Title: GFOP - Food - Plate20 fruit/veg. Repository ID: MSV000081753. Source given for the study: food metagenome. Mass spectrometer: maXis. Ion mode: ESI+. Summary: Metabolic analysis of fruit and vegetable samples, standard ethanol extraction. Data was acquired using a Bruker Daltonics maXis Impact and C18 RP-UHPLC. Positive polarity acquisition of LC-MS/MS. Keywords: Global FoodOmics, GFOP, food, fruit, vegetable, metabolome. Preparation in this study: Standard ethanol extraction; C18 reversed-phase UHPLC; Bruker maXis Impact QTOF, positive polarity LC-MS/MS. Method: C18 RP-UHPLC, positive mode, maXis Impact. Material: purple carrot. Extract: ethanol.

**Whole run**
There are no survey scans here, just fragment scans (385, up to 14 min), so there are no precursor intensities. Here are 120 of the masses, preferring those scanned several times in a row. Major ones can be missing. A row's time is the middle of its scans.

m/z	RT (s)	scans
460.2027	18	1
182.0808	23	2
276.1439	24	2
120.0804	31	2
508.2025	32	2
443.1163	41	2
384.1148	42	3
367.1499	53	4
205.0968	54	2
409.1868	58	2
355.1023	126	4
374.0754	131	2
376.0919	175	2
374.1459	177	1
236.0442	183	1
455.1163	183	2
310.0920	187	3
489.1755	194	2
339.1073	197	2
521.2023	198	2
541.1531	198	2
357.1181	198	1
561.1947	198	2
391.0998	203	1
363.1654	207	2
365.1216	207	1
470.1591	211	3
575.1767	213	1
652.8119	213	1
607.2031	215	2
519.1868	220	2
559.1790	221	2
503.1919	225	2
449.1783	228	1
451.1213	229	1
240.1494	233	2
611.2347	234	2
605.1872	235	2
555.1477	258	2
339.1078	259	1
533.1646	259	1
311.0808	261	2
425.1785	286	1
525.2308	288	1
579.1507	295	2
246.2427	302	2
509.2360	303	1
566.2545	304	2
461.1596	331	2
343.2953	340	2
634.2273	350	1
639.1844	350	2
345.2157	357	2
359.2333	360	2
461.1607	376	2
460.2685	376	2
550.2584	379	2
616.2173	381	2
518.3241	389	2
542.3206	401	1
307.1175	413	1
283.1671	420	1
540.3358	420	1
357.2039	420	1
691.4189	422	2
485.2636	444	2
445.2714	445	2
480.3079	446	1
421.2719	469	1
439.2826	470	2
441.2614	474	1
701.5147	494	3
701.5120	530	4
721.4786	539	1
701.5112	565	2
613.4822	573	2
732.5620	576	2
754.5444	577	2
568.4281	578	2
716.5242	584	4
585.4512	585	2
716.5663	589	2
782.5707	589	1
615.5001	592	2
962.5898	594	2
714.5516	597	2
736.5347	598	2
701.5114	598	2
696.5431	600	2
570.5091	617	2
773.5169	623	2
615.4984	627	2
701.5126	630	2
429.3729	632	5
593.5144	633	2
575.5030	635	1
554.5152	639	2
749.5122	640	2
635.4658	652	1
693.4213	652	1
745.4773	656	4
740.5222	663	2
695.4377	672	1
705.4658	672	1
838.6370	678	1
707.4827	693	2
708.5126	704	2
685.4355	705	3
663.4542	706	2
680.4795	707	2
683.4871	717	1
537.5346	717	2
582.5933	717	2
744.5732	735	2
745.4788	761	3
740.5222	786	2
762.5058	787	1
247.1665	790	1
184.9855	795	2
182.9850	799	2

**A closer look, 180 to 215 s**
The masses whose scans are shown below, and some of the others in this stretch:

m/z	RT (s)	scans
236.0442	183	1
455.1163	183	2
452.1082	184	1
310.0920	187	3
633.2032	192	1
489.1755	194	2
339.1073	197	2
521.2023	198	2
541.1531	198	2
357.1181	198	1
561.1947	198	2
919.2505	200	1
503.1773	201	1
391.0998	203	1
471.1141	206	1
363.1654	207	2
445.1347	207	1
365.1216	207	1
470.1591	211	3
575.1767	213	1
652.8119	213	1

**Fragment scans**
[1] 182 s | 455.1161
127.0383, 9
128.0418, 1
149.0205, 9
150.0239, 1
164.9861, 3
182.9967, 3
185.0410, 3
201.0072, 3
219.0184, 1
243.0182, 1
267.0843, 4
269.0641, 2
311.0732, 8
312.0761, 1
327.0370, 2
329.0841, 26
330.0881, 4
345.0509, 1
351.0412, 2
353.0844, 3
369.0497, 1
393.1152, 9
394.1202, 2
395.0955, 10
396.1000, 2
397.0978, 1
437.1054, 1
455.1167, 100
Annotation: C18H24O12, [M+Na]+: Licoagroside B or an isomer (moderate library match). Cc1occc(=O)c1OC1OC(COC(=O)CC(C)(O)CC(=O)O)C(O)C(O)C1O. (Lipids and lipid-like molecules > Saccharolipids).
Peak formulas, by exact mass:
  127.0383 C6H7O3+
  149.0205 C6H6NaO3+
  185.0410 C6H10NaO5+
  267.0843 C11H16NaO6+ (loss of C7H8O6)
  311.0732 C12H16NaO8+ (loss of C6H8O4)
  329.0841 C12H18NaO9+ (loss of C6H6O3)
  393.1152 C17H22NaO9+ (loss of CH2O3)
  395.0955 C16H20NaO10+ (loss of C2H4O2)
  455.1167 precursor

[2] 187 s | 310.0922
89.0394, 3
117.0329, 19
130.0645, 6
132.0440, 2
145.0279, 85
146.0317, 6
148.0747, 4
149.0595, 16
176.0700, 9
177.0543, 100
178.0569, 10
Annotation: Ion formula C14H16NO7+; adduct and structure open.
Peak formulas, by exact mass:
  117.0329 C8H5O+ (loss of C6H11NO6)
  130.0645 C9H8N+ (loss of C5H8O7)
  145.0279 C9H5O2+ (loss of C5H11NO5)
  148.0747 C9H10NO+ (loss of C5H6O6)
  149.0595 C9H9O2+ (loss of C5H7NO5)
  176.0700 C10H10NO2+ (loss of C4H6O5)
  177.0543 C10H9O3+ (loss of C4H7NO4)

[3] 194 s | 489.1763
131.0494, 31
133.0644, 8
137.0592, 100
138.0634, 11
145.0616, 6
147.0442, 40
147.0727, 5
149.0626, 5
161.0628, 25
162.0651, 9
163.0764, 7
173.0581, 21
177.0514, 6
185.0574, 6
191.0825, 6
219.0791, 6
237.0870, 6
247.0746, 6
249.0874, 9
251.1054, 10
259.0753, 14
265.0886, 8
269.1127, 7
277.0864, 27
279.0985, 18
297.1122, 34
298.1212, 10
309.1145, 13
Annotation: Ion formula C25H29O10+; adduct and structure open.
Peak formulas, by exact mass:
  131.0494 C9H7O+
  133.0644 C9H9O+
  137.0592 C8H9O2+
  147.0442 C9H7O2+
  219.0791 C16H11O+
  247.0746 C17H11O2+
  251.1054 C17H15O2+
  259.0753 C18H11O2+
  277.0864 C18H13O3+
  297.1122 C18H17O4+ (loss of C7H12O6)
  298.1212 C18H18O4+•

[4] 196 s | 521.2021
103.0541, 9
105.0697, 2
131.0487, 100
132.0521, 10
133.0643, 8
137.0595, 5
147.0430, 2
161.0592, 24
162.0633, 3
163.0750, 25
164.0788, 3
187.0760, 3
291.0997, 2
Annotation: Ion formula C26H33O11+; adduct and structure open.
Peak formulas, by exact mass:
  103.0541 C8H7+
  131.0487 C9H7O+
  133.0643 C9H9O+
  137.0595 C8H9O2+
  161.0592 C10H9O2+
  163.0750 C10H11O2+

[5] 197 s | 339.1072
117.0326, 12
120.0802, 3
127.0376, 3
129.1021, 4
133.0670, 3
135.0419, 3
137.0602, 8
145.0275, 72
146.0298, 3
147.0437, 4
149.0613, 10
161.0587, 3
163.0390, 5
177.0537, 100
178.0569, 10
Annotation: Ion formula C16H19O8+; adduct and structure open. Class: Cinnamic acids and derivatives.
Peak formulas, by exact mass:
  117.0326 C8H5O+
  137.0602 C8H9O2+
  145.0275 C9H5O2+ (loss of C7H14O6)
  147.0437 C9H7O2+ (loss of C7H12O6)
  163.0390 C9H7O3+ (loss of C7H12O5)
  177.0537 C10H9O3+ (loss of C6H10O5)

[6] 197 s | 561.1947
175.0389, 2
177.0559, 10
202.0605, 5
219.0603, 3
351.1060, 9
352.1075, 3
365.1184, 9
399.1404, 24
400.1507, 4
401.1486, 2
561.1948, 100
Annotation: C26H34NaO12+; most likely C26H34O12 as [M+Na]+. No structure assigned. Class: Lignan glycosides.
Peak formulas, by exact mass:
  175.0389 C10H7O3+
  202.0605 C10H11NaO3+•
  365.1184 C16H22NaO8+ (loss of C10H12O4)
  399.1404 C20H24NaO7+ (loss of C6H10O5)
  561.1948 precursor
Chance of each structure for C26H34O12 [M+Na]+:
  Citrusin A, COc1cc(C=CCO)ccc1OC(CO)C(O)c1ccc(OC2OC(CO)C(O)C(O)C2O)c(OC)c1, p=45%
  COc1cc(C(O)C(COC2OC(CO)C(O)C(O)C2O)Oc2ccc(C=CCO)cc2OC)ccc1O, p=4%
  COc1ccc(C=CCO)cc1OC(CO)C(O)c1ccc(OC2OC(CO)C(O)C(O)C2O)c(OC)c1, p=3%
  not listed, p=48%

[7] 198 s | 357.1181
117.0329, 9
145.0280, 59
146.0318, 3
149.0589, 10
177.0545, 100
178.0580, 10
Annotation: C16H21O9+; most likely C16H20O9 as [M+H]+. No structure assigned.
Peak formulas, by exact mass:
  117.0329 C8H5O+
  145.0280 C9H5O2+
  149.0589 C9H9O2+
  177.0545 C10H9O3+ (loss of C6H12O6)
Chance of each structure for C16H20O9 [M+H]+:
  Feruloyl Hexoside, COc1cc(C=CC(=O)OC2OC(CO)C(O)C(O)C2O)ccc1O, p=20%
  HY-N2723, COc1cc(C=CC(=O)OCC2OC(O)C(O)C(O)C2O)ccc1O, p=8%
  not listed, p=72%

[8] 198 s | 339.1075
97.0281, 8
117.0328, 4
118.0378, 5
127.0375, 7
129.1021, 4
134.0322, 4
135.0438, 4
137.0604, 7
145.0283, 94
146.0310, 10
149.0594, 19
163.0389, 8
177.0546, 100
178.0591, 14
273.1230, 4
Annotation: Ion formula C16H19O8+; adduct and structure open.
Peak formulas, by exact mass:
  97.0281 C5H5O2+
  117.0328 C8H5O+
  135.0438 C8H7O2+
  137.0604 C8H9O2+
  145.0283 C9H5O2+ (loss of C7H14O6)
  149.0594 C9H9O2+ (loss of C7H10O6)
  163.0389 C9H7O3+ (loss of C7H12O5)
  177.0546 C10H9O3+ (loss of C6H10O5)

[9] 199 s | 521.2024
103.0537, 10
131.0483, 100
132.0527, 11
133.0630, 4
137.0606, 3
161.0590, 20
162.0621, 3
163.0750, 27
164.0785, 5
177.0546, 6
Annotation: Ion formula C26H33O11+; adduct and structure open.
Peak formulas, by exact mass:
  103.0537 C8H7+
  131.0483 C9H7O+
  161.0590 C10H9O2+
  163.0750 C10H11O2+
  177.0546 C10H9O3+

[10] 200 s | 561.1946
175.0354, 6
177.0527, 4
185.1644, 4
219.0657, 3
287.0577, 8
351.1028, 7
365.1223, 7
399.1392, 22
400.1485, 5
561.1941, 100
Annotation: C26H34NaO12+; most likely C26H34O12 as [M+Na]+. No structure assigned.
Peak formulas, by exact mass:
  175.0354 C8H8NaO3+
  177.0527 C8H10NaO3+
  219.0657 C12H11O4+
  351.1028 C15H20NaO8+
  399.1392 C20H24NaO7+ (loss of C6H10O5)
  400.1485 C20H25NaO7+•
  561.1941 precursor
Chance of each structure for C26H34O12 [M+Na]+:
  Citrusin A, COc1cc(C=CCO)ccc1OC(CO)C(O)c1ccc(OC2OC(CO)C(O)C(O)C2O)c(OC)c1, p=45%
  COc1cc(C(O)C(COC2OC(CO)C(O)C(O)C2O)Oc2ccc(C=CCO)cc2OC)ccc1O, p=4%
  COc1ccc(C=CCO)cc1OC(CO)C(O)c1ccc(OC2OC(CO)C(O)C(O)C2O)c(OC)c1, p=3%
  not listed, p=48%

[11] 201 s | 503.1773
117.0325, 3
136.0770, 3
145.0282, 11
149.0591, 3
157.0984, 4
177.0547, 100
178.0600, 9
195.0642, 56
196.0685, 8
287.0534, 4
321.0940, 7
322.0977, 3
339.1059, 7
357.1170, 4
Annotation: Ion formula probably C22H31O13+.
Peak formulas, by exact mass:
  145.0282 C9H5O2+
  177.0547 C10H9O3+
  195.0642 C10H11O4+
  339.1059 C16H19O8+ (loss of C6H12O5)
  357.1170 C16H21O9+ (loss of C6H10O4)
Chance of each structure for C22H30O13 [M+H]+:
  Clemomandshuricoside B, COc1cc(C=CC(=O)OC2OC(COC3OC(C)C(O)C(O)C3O)C(O)C(O)C2O)ccc1O, p=12%
  not listed, p=88%

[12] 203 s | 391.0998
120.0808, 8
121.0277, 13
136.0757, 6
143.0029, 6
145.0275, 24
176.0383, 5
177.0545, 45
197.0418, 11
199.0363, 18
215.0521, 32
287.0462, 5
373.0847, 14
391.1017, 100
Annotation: Formula C17H20O9 ([M+Na]+), rings plus double bonds: 8. No structure assigned.
Peak formulas, by exact mass:
  121.0277 C7H5O2+
  145.0275 C9H5O2+
  177.0545 C10H9O3+
  197.0418 C7H10NaO5+ (loss of C10H10O4)
  199.0363 C10H8NaO3+ (loss of C7H12O6)
  215.0521 C7H12NaO6+ (loss of C10H8O3)
  391.1017 precursor

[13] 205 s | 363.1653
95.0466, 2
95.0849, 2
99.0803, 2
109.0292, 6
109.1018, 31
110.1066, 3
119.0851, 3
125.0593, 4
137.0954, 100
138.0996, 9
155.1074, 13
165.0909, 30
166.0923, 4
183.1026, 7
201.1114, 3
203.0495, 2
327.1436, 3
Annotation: Ion formula C16H27O9+; adduct and structure open.
Peak formulas, by exact mass:
  109.0292 C6H5O2+
  109.1018 C8H13+
  137.0954 C9H13O+
  155.1074 C9H15O2+
  165.0909 C10H13O2+ (loss of C6H14O7)
  183.1026 C10H15O3+ (loss of C6H12O6)

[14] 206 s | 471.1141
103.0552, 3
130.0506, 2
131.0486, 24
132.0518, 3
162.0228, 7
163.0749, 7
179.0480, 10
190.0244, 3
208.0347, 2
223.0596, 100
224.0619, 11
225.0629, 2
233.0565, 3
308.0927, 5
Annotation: No confident match or formula.

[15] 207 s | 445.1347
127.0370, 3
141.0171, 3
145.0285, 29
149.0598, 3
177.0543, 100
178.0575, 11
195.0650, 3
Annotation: C19H25O12+; most likely C19H24O12 as [M+H]+. No structure assigned. Class: Organooxygen compounds.
Peak formulas, by exact mass:
  145.0285 C9H5O2+
  177.0543 C10H9O3+

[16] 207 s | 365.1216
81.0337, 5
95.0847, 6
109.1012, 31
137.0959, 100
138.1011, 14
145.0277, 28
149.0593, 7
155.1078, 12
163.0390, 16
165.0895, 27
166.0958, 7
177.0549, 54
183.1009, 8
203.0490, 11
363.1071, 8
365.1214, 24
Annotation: Low-mass fragments fit 109.1012 C8H13+, 95.0847 C7H11+, 81.0337 C5H5O+.

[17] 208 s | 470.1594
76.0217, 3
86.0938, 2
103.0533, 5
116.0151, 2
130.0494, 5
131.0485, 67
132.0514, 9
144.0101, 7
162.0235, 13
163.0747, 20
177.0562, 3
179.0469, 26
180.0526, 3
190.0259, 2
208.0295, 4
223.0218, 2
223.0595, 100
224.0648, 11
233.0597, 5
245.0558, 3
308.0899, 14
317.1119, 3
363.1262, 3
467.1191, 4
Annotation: C20H28N3O8S+; most likely C20H27N3O8S as [M+H]+. No structure assigned.
Peak formulas, by exact mass:
  103.0533 C8H7+
  130.0494 C5H8NO3+
  131.0485 C9H7O+
  163.0747 C10H11O2+
  223.0595 C11H11O5+
Chance of each structure for C20H27N3O8S [M+H]+:
  COc1cc(C=CCSCC(NC(=O)CCC(N)C(=O)O)C(=O)NCC(=O)O)ccc1O, p=17%
  COc1cc(C=CCNC(CCC(=O)NC(CS)C(=O)NCC(=O)O)C(=O)O)ccc1O (in silico), p=16%
  not listed, p=67%

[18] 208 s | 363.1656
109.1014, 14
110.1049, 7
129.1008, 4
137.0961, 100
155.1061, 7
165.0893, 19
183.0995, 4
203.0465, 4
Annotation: Ion formula C16H27O9+; adduct and structure open.
Peak formulas, by exact mass:
  109.1014 C8H13+
  137.0961 C9H13O+
  155.1061 C9H15O2+

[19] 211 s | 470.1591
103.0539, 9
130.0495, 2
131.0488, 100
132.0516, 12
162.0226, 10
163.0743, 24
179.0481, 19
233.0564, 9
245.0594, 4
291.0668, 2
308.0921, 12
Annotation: C20H28N3O8S+; most likely C20H27N3O8S as [M+H]+. No structure assigned. Class: Carboxylic acids and derivatives.
Peak formulas, by exact mass:
  103.0539 C8H7+
  131.0488 C9H7O+
  162.0226 C5H8NO3S+
  163.0743 C10H11O2+
  233.0564 C11H9N2O4+
Chance of each structure for C20H27N3O8S [M+H]+:
  COc1cc(C=CCSCC(NC(=O)CCC(N)C(=O)O)C(=O)NCC(=O)O)ccc1O, p=23%
  COc1cc(C=CCNC(CCC(=O)NC(CS)C(=O)NCC(=O)O)C(=O)O)ccc1O (in silico), p=5%
  not listed, p=72%

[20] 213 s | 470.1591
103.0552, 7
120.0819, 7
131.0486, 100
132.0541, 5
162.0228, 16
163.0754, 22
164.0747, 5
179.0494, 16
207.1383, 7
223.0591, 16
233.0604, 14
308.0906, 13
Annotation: C20H28N3O8S+; most likely C20H27N3O8S as [M+H]+. No structure assigned. Class: Carboxylic acids and derivatives.
Peak formulas, by exact mass:
  131.0486 C9H7O+
  162.0228 C5H8NO3S+
  163.0754 C10H11O2+
  164.0747 C6H14NO2S+
  207.1383 C13H19O2+
  223.0591 C11H11O5+
  233.0604 C16H9O2+
Chance of each structure for C20H27N3O8S [M+H]+:
  COc1cc(C=CCSCC(NC(=O)CCC(N)C(=O)O)C(=O)NCC(=O)O)ccc1O, p=23%
  COc1cc(C=CCNC(CCC(=O)NC(CS)C(=O)NCC(=O)O)C(=O)O)ccc1O (in silico), p=5%
  not listed, p=72%

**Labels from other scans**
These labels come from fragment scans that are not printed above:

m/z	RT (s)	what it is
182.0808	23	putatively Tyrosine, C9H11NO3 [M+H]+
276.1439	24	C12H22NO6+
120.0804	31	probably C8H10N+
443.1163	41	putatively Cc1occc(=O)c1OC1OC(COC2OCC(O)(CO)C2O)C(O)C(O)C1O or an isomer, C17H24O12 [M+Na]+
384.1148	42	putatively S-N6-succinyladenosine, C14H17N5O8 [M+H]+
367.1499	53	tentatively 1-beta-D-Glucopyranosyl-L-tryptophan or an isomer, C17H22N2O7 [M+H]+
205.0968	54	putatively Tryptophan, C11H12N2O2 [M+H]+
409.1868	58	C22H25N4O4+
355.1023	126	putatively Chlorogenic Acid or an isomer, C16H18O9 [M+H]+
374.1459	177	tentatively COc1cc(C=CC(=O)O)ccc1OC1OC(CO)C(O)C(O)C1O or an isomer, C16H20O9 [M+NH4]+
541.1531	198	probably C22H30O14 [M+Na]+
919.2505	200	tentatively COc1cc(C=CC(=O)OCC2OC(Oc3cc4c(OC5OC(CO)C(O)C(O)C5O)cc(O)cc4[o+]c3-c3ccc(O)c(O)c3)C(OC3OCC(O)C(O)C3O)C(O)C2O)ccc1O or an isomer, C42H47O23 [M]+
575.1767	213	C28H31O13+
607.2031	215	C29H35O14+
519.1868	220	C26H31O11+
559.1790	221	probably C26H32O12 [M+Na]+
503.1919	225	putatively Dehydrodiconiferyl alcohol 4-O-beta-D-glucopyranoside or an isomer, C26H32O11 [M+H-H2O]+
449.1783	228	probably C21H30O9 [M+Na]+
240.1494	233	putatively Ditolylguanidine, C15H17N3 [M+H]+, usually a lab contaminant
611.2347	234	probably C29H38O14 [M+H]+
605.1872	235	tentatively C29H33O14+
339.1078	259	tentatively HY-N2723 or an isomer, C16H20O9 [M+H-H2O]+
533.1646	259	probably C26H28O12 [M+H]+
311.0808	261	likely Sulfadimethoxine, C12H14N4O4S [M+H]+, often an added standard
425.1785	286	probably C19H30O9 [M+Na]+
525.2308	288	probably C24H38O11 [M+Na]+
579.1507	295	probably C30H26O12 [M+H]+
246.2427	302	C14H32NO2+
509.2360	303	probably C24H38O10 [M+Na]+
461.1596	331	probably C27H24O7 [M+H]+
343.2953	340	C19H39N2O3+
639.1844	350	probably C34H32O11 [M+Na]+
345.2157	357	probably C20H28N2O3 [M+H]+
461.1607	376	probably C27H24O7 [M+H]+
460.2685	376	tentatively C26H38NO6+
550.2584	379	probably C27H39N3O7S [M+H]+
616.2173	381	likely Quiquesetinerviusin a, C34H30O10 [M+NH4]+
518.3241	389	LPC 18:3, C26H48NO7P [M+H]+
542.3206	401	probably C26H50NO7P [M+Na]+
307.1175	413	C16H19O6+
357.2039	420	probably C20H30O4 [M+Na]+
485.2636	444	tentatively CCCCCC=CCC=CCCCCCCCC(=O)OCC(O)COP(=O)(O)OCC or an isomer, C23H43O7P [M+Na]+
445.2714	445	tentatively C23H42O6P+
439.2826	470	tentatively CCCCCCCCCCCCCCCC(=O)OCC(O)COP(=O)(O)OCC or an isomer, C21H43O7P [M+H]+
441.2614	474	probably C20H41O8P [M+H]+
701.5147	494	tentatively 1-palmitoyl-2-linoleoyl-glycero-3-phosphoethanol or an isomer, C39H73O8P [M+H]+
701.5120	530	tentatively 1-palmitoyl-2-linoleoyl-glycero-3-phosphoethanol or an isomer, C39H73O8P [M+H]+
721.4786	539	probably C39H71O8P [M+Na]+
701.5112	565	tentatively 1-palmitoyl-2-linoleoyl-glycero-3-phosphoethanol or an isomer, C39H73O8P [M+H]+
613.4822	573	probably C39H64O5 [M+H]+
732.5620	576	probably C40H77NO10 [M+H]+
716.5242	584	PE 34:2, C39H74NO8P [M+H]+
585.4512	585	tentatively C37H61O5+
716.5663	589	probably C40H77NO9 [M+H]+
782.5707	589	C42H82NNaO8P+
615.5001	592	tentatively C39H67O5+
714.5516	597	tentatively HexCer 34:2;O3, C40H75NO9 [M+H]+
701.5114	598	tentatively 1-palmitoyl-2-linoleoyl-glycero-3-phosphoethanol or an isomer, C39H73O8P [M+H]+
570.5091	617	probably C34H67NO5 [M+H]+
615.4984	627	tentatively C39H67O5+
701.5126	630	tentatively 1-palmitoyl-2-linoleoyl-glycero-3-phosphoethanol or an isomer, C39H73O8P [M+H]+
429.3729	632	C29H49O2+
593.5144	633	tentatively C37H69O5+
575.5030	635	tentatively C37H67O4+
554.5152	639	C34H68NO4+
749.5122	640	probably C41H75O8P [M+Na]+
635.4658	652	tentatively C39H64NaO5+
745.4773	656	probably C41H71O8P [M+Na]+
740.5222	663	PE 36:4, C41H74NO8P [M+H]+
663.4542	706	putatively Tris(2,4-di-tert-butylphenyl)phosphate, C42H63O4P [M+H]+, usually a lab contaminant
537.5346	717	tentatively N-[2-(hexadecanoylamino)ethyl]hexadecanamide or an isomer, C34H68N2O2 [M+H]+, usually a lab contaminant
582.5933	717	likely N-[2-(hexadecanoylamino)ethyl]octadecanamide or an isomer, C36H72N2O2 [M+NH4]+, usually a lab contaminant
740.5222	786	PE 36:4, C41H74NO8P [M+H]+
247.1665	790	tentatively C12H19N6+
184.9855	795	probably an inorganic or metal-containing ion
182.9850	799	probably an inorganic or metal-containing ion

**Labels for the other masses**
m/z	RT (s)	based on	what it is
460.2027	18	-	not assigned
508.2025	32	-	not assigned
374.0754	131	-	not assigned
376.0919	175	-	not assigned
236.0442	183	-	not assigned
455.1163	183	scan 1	tentatively Licoagroside B or an isomer, C18H24O12 [M+Na]+
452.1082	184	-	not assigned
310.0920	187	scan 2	C14H16NO7+
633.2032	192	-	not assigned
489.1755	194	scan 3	C25H29O10+
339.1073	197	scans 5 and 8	C16H19O8+
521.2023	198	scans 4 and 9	C26H33O11+
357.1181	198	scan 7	probably C16H20O9 [M+H]+
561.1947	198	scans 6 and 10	probably C26H34O12 [M+Na]+
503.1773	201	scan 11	tentatively C22H31O13+
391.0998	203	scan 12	probably C17H20O9 [M+Na]+
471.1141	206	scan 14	not assigned
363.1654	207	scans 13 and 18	C16H27O9+
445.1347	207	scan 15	probably C19H24O12 [M+H]+
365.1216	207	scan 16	not assigned
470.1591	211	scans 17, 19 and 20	probably C20H27N3O8S [M+H]+
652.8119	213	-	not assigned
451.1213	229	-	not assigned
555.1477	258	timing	probably [M+Na]+ of the molecule that gives 533.1646 (C26H28O12)
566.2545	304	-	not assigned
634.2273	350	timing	probably [M+NH4]+ of the molecule that gives 639.1844 (C34H32O11)
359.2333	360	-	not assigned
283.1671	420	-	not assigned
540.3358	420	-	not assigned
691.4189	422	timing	probably [2M+Na]+ of the molecule that gives 357.2039 (C20H30O4)
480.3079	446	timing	probably [M+NH4]+ of the molecule that gives 485.2636 (tentatively CCCCCC=CCC=CCCCCCCCC(=O)OCC(O)COP(=O)(O)OCC or an isomer)
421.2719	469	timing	probably [M+H-H2O]+ of the molecule that gives 439.2826 (tentatively CCCCCCCCCCCCCCCC(=O)OCC(O)COP(=O)(O)OCC or an isomer)
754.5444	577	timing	probably [M+Na]+ of the molecule that gives 732.5620 (C40H77NO10)
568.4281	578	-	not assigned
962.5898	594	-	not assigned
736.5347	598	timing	probably [M+Na]+ of the molecule that gives 714.5516 (tentatively HexCer 34:2;O3)
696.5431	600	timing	probably [M+H-H2O]+ of the molecule that gives 714.5516 (tentatively HexCer 34:2;O3)
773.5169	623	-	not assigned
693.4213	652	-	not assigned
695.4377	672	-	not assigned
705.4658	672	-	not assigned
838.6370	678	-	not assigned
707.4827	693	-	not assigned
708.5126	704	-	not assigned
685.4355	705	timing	probably [M+Na]+ of the molecule that gives 663.4542 (putatively Tris(2,4-di-tert-butylphenyl)phosphate), usually a lab contaminant
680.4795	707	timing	probably [M+NH4]+ of the molecule that gives 663.4542 (putatively Tris(2,4-di-tert-butylphenyl)phosphate), usually a lab contaminant
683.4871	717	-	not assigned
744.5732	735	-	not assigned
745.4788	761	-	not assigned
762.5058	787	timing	probably [M+Na]+ of the molecule that gives 740.5222 (PE 36:4)

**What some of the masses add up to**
- At 259 s, 2 masses probably come from one molecule, C26H28O12: 533.1646 [M+H]+ and 555.1477 [M+Na]+.
- At 350 s, 2 masses probably come from one molecule, C34H32O11: 639.1844 [M+Na]+ and 634.2273 [M+NH4]+.
- At 420 s, 2 masses probably come from one molecule, C20H30O4: 357.2039 [M+Na]+ and 691.4189 [2M+Na]+.
- At 444 s, 2 masses probably come from one molecule, tentatively CCCCCC=CCC=CCCCCCCCC(=O)OCC(O)COP(=O)(O)OCC or an isomer (C23H43O7P): 485.2636 [M+Na]+ and 480.3079 [M+NH4]+.
- At 470 s, 2 masses probably come from one molecule, tentatively CCCCCCCCCCCCCCCC(=O)OCC(O)COP(=O)(O)OCC or an isomer (C21H43O7P): 439.2826 [M+H]+ and 421.2719 [M+H-H2O]+.
- At 576 s, 2 masses probably come from one molecule, C40H77NO10: 732.5620 [M+H]+ and 754.5444 [M+Na]+.
- At 597 s, 3 masses probably come from one molecule, tentatively HexCer 34:2;O3 (C40H75NO9): 714.5516 [M+H]+, 736.5347 [M+Na]+ and 696.5431 [M+H-H2O]+.
- At 706 s, 3 masses probably come from one molecule, putatively Tris(2,4-di-tert-butylphenyl)phosphate (C42H63O4P), usually a lab contaminant: 663.4542 [M+H]+, 685.4355 [M+Na]+ and 680.4795 [M+NH4]+.
- At 786 s, 2 masses probably come from one molecule, PE 36:4 (C41H74NO8P): 740.5222 [M+H]+ and 762.5058 [M+Na]+.